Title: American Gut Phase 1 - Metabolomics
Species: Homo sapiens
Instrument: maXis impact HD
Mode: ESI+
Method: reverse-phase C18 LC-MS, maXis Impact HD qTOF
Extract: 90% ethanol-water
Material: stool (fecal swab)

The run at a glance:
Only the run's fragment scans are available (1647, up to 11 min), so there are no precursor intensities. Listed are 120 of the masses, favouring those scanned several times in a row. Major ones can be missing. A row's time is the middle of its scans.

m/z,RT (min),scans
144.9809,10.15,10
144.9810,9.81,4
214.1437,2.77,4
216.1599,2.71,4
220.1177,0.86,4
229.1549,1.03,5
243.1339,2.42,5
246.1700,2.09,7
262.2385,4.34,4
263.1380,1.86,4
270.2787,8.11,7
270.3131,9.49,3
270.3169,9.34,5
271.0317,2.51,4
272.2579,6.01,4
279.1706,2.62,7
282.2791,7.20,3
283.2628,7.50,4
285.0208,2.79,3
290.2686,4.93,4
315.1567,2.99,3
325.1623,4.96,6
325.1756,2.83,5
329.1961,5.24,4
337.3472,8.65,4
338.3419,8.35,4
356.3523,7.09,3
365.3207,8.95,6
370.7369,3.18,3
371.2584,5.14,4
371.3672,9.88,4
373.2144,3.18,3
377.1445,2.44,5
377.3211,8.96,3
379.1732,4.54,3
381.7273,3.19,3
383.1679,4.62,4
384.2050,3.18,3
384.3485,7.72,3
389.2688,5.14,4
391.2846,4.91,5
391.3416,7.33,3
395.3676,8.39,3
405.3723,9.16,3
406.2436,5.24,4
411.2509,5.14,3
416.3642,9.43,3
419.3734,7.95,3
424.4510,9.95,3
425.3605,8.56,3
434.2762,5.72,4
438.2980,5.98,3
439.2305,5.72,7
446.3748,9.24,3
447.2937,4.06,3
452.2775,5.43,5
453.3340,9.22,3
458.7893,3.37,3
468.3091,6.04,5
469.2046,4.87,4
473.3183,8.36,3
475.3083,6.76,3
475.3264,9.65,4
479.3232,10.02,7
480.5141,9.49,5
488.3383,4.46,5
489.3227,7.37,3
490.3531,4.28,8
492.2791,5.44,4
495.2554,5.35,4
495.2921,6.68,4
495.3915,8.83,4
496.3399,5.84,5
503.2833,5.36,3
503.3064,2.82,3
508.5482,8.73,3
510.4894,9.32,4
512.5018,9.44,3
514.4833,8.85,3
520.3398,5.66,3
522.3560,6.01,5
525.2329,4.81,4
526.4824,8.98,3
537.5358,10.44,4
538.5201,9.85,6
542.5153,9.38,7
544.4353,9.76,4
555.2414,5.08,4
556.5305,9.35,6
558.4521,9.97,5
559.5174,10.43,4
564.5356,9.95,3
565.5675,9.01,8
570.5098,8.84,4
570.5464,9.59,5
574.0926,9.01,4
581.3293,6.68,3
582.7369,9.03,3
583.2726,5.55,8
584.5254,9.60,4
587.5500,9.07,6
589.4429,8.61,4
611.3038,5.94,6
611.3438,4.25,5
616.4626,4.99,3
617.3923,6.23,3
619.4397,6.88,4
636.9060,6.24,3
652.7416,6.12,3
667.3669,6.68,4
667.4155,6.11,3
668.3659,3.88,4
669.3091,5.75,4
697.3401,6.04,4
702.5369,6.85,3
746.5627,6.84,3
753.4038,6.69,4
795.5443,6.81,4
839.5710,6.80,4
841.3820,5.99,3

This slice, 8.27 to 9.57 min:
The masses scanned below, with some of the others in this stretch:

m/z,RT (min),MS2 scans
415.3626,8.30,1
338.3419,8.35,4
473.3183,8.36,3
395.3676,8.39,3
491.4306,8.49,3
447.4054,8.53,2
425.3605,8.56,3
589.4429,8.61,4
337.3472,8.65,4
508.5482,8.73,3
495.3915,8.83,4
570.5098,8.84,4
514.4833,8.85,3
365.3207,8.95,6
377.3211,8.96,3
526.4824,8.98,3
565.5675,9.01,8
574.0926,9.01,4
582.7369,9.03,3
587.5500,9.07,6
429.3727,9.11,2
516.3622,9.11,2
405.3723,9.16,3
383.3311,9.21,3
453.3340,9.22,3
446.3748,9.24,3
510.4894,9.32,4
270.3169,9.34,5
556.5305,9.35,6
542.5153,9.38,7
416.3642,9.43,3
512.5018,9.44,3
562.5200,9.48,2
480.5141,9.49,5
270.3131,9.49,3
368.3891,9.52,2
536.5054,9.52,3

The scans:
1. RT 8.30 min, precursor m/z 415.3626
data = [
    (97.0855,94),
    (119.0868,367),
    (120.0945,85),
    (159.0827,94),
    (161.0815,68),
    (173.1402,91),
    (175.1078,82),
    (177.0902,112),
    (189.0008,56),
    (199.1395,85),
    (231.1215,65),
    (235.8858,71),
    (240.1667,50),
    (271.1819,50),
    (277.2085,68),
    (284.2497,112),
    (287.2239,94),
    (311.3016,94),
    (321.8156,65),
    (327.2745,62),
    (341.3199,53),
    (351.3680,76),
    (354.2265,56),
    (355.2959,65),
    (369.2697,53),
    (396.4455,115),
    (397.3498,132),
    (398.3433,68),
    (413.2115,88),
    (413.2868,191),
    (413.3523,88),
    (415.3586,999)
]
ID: Precursor loses H2O to 397.3498. Fragments with one fitting formula: 161.0815 C8H9N4+.

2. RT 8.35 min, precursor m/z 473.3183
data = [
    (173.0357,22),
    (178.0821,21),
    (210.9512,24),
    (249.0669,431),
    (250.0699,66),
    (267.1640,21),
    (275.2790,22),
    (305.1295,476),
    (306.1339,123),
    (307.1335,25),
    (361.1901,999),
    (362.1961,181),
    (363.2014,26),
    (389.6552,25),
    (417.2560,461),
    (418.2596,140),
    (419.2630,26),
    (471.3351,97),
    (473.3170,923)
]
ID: Likely formula C29H45O3P ([M+H]+, ion C29H46O3P+). Class: Benzene and substituted derivatives.
Peaks:
473.3170 C29H46O3P+ precursor
361.1901 C21H30O3P+
305.1295 C17H22O3P+
249.0669 C13H14O3P+
Ranked candidates for C29H45O3P [M+H]+:
0.25 CC(C)(C)c1ccc(OP(C)(=O)Oc2ccc(C(C)(C)C)cc2C(C)(C)C)c(C(C)(C)C)c1
0.14 bis(2,4-ditert-butylphenyl) methyl phosphite, COP(Oc1ccc(C(C)(C)C)cc1C(C)(C)C)Oc1ccc(C(C)(C)C)cc1C(C)(C)C
0.11 Cc1cc(C(C)(C)C)c(OP(O)Oc2ccc(C(C)(C)C)cc2C(C)(C)C)c(C(C)(C)C)c1
0.50 something else

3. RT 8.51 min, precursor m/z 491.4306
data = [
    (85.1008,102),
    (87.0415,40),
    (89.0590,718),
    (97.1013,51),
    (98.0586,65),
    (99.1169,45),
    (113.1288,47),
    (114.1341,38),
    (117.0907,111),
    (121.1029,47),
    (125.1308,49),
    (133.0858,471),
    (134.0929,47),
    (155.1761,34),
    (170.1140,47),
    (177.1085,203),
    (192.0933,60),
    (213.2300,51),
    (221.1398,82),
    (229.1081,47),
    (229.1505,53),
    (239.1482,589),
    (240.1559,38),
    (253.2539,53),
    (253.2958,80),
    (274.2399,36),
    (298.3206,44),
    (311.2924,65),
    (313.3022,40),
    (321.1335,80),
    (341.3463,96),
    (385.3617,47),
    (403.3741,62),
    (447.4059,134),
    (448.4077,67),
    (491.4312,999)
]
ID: Likely formula C28H58O6 ([M+H]+, ion C28H59O6+). Class: Organooxygen compounds.
Peaks:
491.4312 C28H59O6+ precursor
239.1482 C10H23O6+
117.0907 C6H13O2+
99.1169 C7H15+
97.1013 C7H13+
85.1008 C6H13+
Ranked candidates for C28H58O6 [M+H]+:
0.46 2-[2-[2-[2-(2-octadecoxyethoxy)ethoxy]ethoxy]ethoxy]ethanol, CCCCCCCCCCCCCCCCCCOCCOCCOCCOCCOCCO
0.54 something else

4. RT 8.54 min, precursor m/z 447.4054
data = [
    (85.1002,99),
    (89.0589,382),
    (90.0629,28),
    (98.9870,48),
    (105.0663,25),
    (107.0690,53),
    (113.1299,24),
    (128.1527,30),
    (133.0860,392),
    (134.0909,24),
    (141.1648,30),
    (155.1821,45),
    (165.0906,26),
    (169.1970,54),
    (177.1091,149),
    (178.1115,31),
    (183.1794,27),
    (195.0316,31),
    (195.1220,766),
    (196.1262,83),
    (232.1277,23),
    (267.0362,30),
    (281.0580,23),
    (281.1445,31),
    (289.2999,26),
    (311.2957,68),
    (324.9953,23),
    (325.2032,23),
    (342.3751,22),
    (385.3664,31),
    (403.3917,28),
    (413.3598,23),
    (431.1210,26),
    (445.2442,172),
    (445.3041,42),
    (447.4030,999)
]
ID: Likely formula C26H54O5 ([M+H]+, ion C26H55O5+).
Peaks:
447.4030 C26H55O5+ precursor
385.3664 C24H49O3+ (C2H6O2 lost)
195.1220 C8H19O5+
107.0690 C4H11O3+
85.1002 C6H13+
Ranked candidates for C26H54O5 [M+H]+:
0.49 2-[2-[2-(2-octadecoxyethoxy)ethoxy]ethoxy]ethanol, CCCCCCCCCCCCCCCCCCOCCOCCOCCOCCO
0.51 something else

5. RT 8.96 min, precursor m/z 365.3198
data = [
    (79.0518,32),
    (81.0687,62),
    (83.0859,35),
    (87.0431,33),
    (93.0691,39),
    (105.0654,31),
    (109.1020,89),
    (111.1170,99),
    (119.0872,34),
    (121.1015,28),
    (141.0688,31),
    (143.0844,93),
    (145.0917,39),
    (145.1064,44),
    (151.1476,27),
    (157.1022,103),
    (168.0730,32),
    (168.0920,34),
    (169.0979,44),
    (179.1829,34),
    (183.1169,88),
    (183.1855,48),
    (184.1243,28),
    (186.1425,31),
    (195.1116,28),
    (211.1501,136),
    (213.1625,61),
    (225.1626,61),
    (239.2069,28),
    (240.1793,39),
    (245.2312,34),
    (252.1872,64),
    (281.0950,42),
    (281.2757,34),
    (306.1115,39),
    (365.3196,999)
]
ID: Tentative composition C27H41+.

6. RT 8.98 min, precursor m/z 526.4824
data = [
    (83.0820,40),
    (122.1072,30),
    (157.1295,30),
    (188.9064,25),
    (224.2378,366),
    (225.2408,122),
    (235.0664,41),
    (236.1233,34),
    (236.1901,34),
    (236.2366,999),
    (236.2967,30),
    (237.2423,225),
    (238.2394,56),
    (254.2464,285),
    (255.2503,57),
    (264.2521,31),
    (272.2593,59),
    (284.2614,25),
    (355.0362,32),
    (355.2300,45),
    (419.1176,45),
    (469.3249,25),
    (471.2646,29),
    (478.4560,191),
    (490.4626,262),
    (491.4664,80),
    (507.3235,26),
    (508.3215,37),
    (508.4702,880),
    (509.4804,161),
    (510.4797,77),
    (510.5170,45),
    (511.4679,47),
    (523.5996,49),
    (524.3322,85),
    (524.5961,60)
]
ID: Ion formula C32H64NO4+; adduct and structure open.
Peaks:
508.4702 C32H62NO3+ (H2O lost)
254.2464 C16H32NO+
236.2366 C16H30N+

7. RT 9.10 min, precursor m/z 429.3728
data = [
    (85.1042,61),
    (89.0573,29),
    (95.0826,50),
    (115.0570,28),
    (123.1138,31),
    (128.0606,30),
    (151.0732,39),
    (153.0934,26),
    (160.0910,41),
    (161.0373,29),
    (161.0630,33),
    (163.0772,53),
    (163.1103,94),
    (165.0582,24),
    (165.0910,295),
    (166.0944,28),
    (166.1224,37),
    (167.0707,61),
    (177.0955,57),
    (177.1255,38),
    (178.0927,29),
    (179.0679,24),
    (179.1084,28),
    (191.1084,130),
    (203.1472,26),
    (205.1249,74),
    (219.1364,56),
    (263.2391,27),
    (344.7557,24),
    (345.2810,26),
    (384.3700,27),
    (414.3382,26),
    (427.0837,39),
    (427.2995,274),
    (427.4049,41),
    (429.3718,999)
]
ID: Ion formula C29H49O2+; adduct and structure open.

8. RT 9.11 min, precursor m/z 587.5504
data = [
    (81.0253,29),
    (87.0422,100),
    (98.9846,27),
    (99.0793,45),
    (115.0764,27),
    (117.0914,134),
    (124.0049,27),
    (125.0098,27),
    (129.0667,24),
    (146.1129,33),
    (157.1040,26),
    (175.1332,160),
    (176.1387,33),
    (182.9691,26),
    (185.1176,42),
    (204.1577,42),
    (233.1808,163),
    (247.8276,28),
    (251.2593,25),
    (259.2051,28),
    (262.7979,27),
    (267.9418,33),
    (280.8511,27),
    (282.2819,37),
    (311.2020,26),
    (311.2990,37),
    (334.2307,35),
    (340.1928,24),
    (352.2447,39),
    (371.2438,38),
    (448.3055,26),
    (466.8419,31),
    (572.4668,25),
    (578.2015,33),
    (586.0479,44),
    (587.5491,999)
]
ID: Tentative composition C36H72N2NaO2+. This ion alone may not settle the call.

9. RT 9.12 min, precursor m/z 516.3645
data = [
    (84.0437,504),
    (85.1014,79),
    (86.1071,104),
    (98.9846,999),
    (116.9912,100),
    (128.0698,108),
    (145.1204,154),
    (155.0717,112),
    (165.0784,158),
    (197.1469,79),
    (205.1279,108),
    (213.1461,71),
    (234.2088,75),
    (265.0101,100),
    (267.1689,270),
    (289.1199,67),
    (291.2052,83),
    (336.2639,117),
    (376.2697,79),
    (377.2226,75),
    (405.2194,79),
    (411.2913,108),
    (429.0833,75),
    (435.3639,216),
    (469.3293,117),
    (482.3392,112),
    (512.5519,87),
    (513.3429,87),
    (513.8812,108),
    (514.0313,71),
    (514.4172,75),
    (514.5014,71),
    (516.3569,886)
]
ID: Fragments with one fitting formula: 128.0698 C6H10NO2+, 85.1014 C6H13+, 84.0437 C4H6NO+.

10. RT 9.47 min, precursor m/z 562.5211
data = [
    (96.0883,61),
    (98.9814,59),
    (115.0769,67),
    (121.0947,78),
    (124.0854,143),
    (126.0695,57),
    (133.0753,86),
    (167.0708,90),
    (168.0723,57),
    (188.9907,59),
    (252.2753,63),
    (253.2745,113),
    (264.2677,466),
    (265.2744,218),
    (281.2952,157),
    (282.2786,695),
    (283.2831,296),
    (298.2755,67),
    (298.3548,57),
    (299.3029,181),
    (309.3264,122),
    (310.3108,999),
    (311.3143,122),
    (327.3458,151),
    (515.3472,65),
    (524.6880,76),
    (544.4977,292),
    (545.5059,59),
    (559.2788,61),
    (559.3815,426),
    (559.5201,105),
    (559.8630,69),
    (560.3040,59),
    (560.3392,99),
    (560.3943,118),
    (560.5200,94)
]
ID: Cer 18:1;O2/18:2, C36H67NO3, [M+H]+; ceramide by its class-specific fragments. Double-bond positions are not determined.
Peaks:
282.2786 C18H36NO+
264.2677 C18H34N+

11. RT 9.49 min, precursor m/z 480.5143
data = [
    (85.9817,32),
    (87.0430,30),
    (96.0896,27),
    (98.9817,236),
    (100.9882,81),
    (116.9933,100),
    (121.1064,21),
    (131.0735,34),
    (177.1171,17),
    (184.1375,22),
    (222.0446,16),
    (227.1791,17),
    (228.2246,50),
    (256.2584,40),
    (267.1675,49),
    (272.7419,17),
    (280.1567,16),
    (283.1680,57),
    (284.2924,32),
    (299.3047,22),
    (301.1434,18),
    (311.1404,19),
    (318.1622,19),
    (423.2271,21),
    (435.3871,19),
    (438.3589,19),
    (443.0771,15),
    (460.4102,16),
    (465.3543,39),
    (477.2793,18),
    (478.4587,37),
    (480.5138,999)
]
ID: Tentative composition C32H66NO+. This scan alone may not settle the call.

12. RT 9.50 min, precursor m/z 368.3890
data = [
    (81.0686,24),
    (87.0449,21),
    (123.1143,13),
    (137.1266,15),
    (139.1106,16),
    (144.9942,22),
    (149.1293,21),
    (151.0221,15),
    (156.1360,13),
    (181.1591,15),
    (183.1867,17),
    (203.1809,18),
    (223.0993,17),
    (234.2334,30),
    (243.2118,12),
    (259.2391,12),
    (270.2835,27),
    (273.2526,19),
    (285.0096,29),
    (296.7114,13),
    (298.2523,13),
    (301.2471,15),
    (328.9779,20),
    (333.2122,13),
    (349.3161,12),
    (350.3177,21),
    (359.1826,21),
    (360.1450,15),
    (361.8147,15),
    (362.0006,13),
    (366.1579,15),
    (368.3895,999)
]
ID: Ion formula C24H50NO+; adduct and structure open. This scan alone may not settle the call.

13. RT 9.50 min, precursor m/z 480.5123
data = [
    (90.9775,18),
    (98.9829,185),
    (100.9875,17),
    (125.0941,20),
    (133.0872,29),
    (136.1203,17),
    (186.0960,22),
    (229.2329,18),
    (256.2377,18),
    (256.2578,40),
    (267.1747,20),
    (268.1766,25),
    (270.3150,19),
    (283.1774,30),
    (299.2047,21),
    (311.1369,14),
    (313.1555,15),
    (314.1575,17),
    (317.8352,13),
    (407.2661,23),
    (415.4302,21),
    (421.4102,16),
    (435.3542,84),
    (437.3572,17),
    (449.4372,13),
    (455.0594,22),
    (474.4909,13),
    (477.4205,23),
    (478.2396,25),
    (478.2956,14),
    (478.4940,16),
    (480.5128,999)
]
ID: Tentative composition C32H66NO+. This scan alone may not settle the call.

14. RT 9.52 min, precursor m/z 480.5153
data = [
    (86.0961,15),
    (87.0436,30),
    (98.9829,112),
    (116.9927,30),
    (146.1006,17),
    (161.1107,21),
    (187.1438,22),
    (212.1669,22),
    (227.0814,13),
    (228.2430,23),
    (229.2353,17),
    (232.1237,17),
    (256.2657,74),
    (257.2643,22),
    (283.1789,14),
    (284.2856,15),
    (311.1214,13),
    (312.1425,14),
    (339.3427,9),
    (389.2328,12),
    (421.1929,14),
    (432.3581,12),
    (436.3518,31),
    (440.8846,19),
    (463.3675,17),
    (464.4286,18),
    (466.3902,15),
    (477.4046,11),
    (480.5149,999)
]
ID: Tentative composition C32H66NO+. This scan alone may not settle the call.

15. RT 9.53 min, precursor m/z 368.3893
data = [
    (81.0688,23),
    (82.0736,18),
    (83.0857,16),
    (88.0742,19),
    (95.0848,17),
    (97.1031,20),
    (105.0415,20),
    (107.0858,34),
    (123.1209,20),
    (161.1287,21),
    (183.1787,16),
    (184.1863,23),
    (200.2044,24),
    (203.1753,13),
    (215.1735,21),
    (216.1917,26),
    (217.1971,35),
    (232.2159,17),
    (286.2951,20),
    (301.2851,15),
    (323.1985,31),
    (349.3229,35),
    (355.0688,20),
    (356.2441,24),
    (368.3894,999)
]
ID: Ion formula C24H50NO+; adduct and structure open. This scan alone may not settle the call.

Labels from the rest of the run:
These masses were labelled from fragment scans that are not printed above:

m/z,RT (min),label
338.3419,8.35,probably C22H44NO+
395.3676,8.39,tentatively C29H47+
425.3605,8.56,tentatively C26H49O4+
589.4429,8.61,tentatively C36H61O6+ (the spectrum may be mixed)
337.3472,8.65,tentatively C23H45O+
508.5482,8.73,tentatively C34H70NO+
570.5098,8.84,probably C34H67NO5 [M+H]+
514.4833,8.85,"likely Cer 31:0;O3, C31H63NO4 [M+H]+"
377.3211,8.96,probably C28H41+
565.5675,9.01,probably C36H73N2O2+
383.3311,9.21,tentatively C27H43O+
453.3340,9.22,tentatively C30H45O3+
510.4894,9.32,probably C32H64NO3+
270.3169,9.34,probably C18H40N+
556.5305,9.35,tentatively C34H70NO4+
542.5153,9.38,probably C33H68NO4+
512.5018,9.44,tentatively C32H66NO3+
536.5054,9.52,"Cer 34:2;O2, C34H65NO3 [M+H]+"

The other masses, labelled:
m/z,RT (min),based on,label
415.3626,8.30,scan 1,no label
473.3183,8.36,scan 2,probably C29H45O3P [M+H]+
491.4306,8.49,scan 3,probably C28H58O6 [M+H]+
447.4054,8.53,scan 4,probably C26H54O5 [M+H]+
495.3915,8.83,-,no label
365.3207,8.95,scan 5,tentatively C27H41+
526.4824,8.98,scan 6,C32H64NO4+
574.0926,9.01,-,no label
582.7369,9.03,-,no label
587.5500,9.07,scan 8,tentatively C36H72N2NaO2+
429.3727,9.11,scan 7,probably C29H49O2+
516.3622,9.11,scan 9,no label
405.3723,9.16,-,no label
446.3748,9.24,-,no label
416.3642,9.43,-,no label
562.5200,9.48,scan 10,"Cer 18:1;O2/18:2, C36H67NO3 [M+H]+"
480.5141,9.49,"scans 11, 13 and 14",tentatively C32H66NO+
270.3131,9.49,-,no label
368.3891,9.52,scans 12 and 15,probably C24H50NO+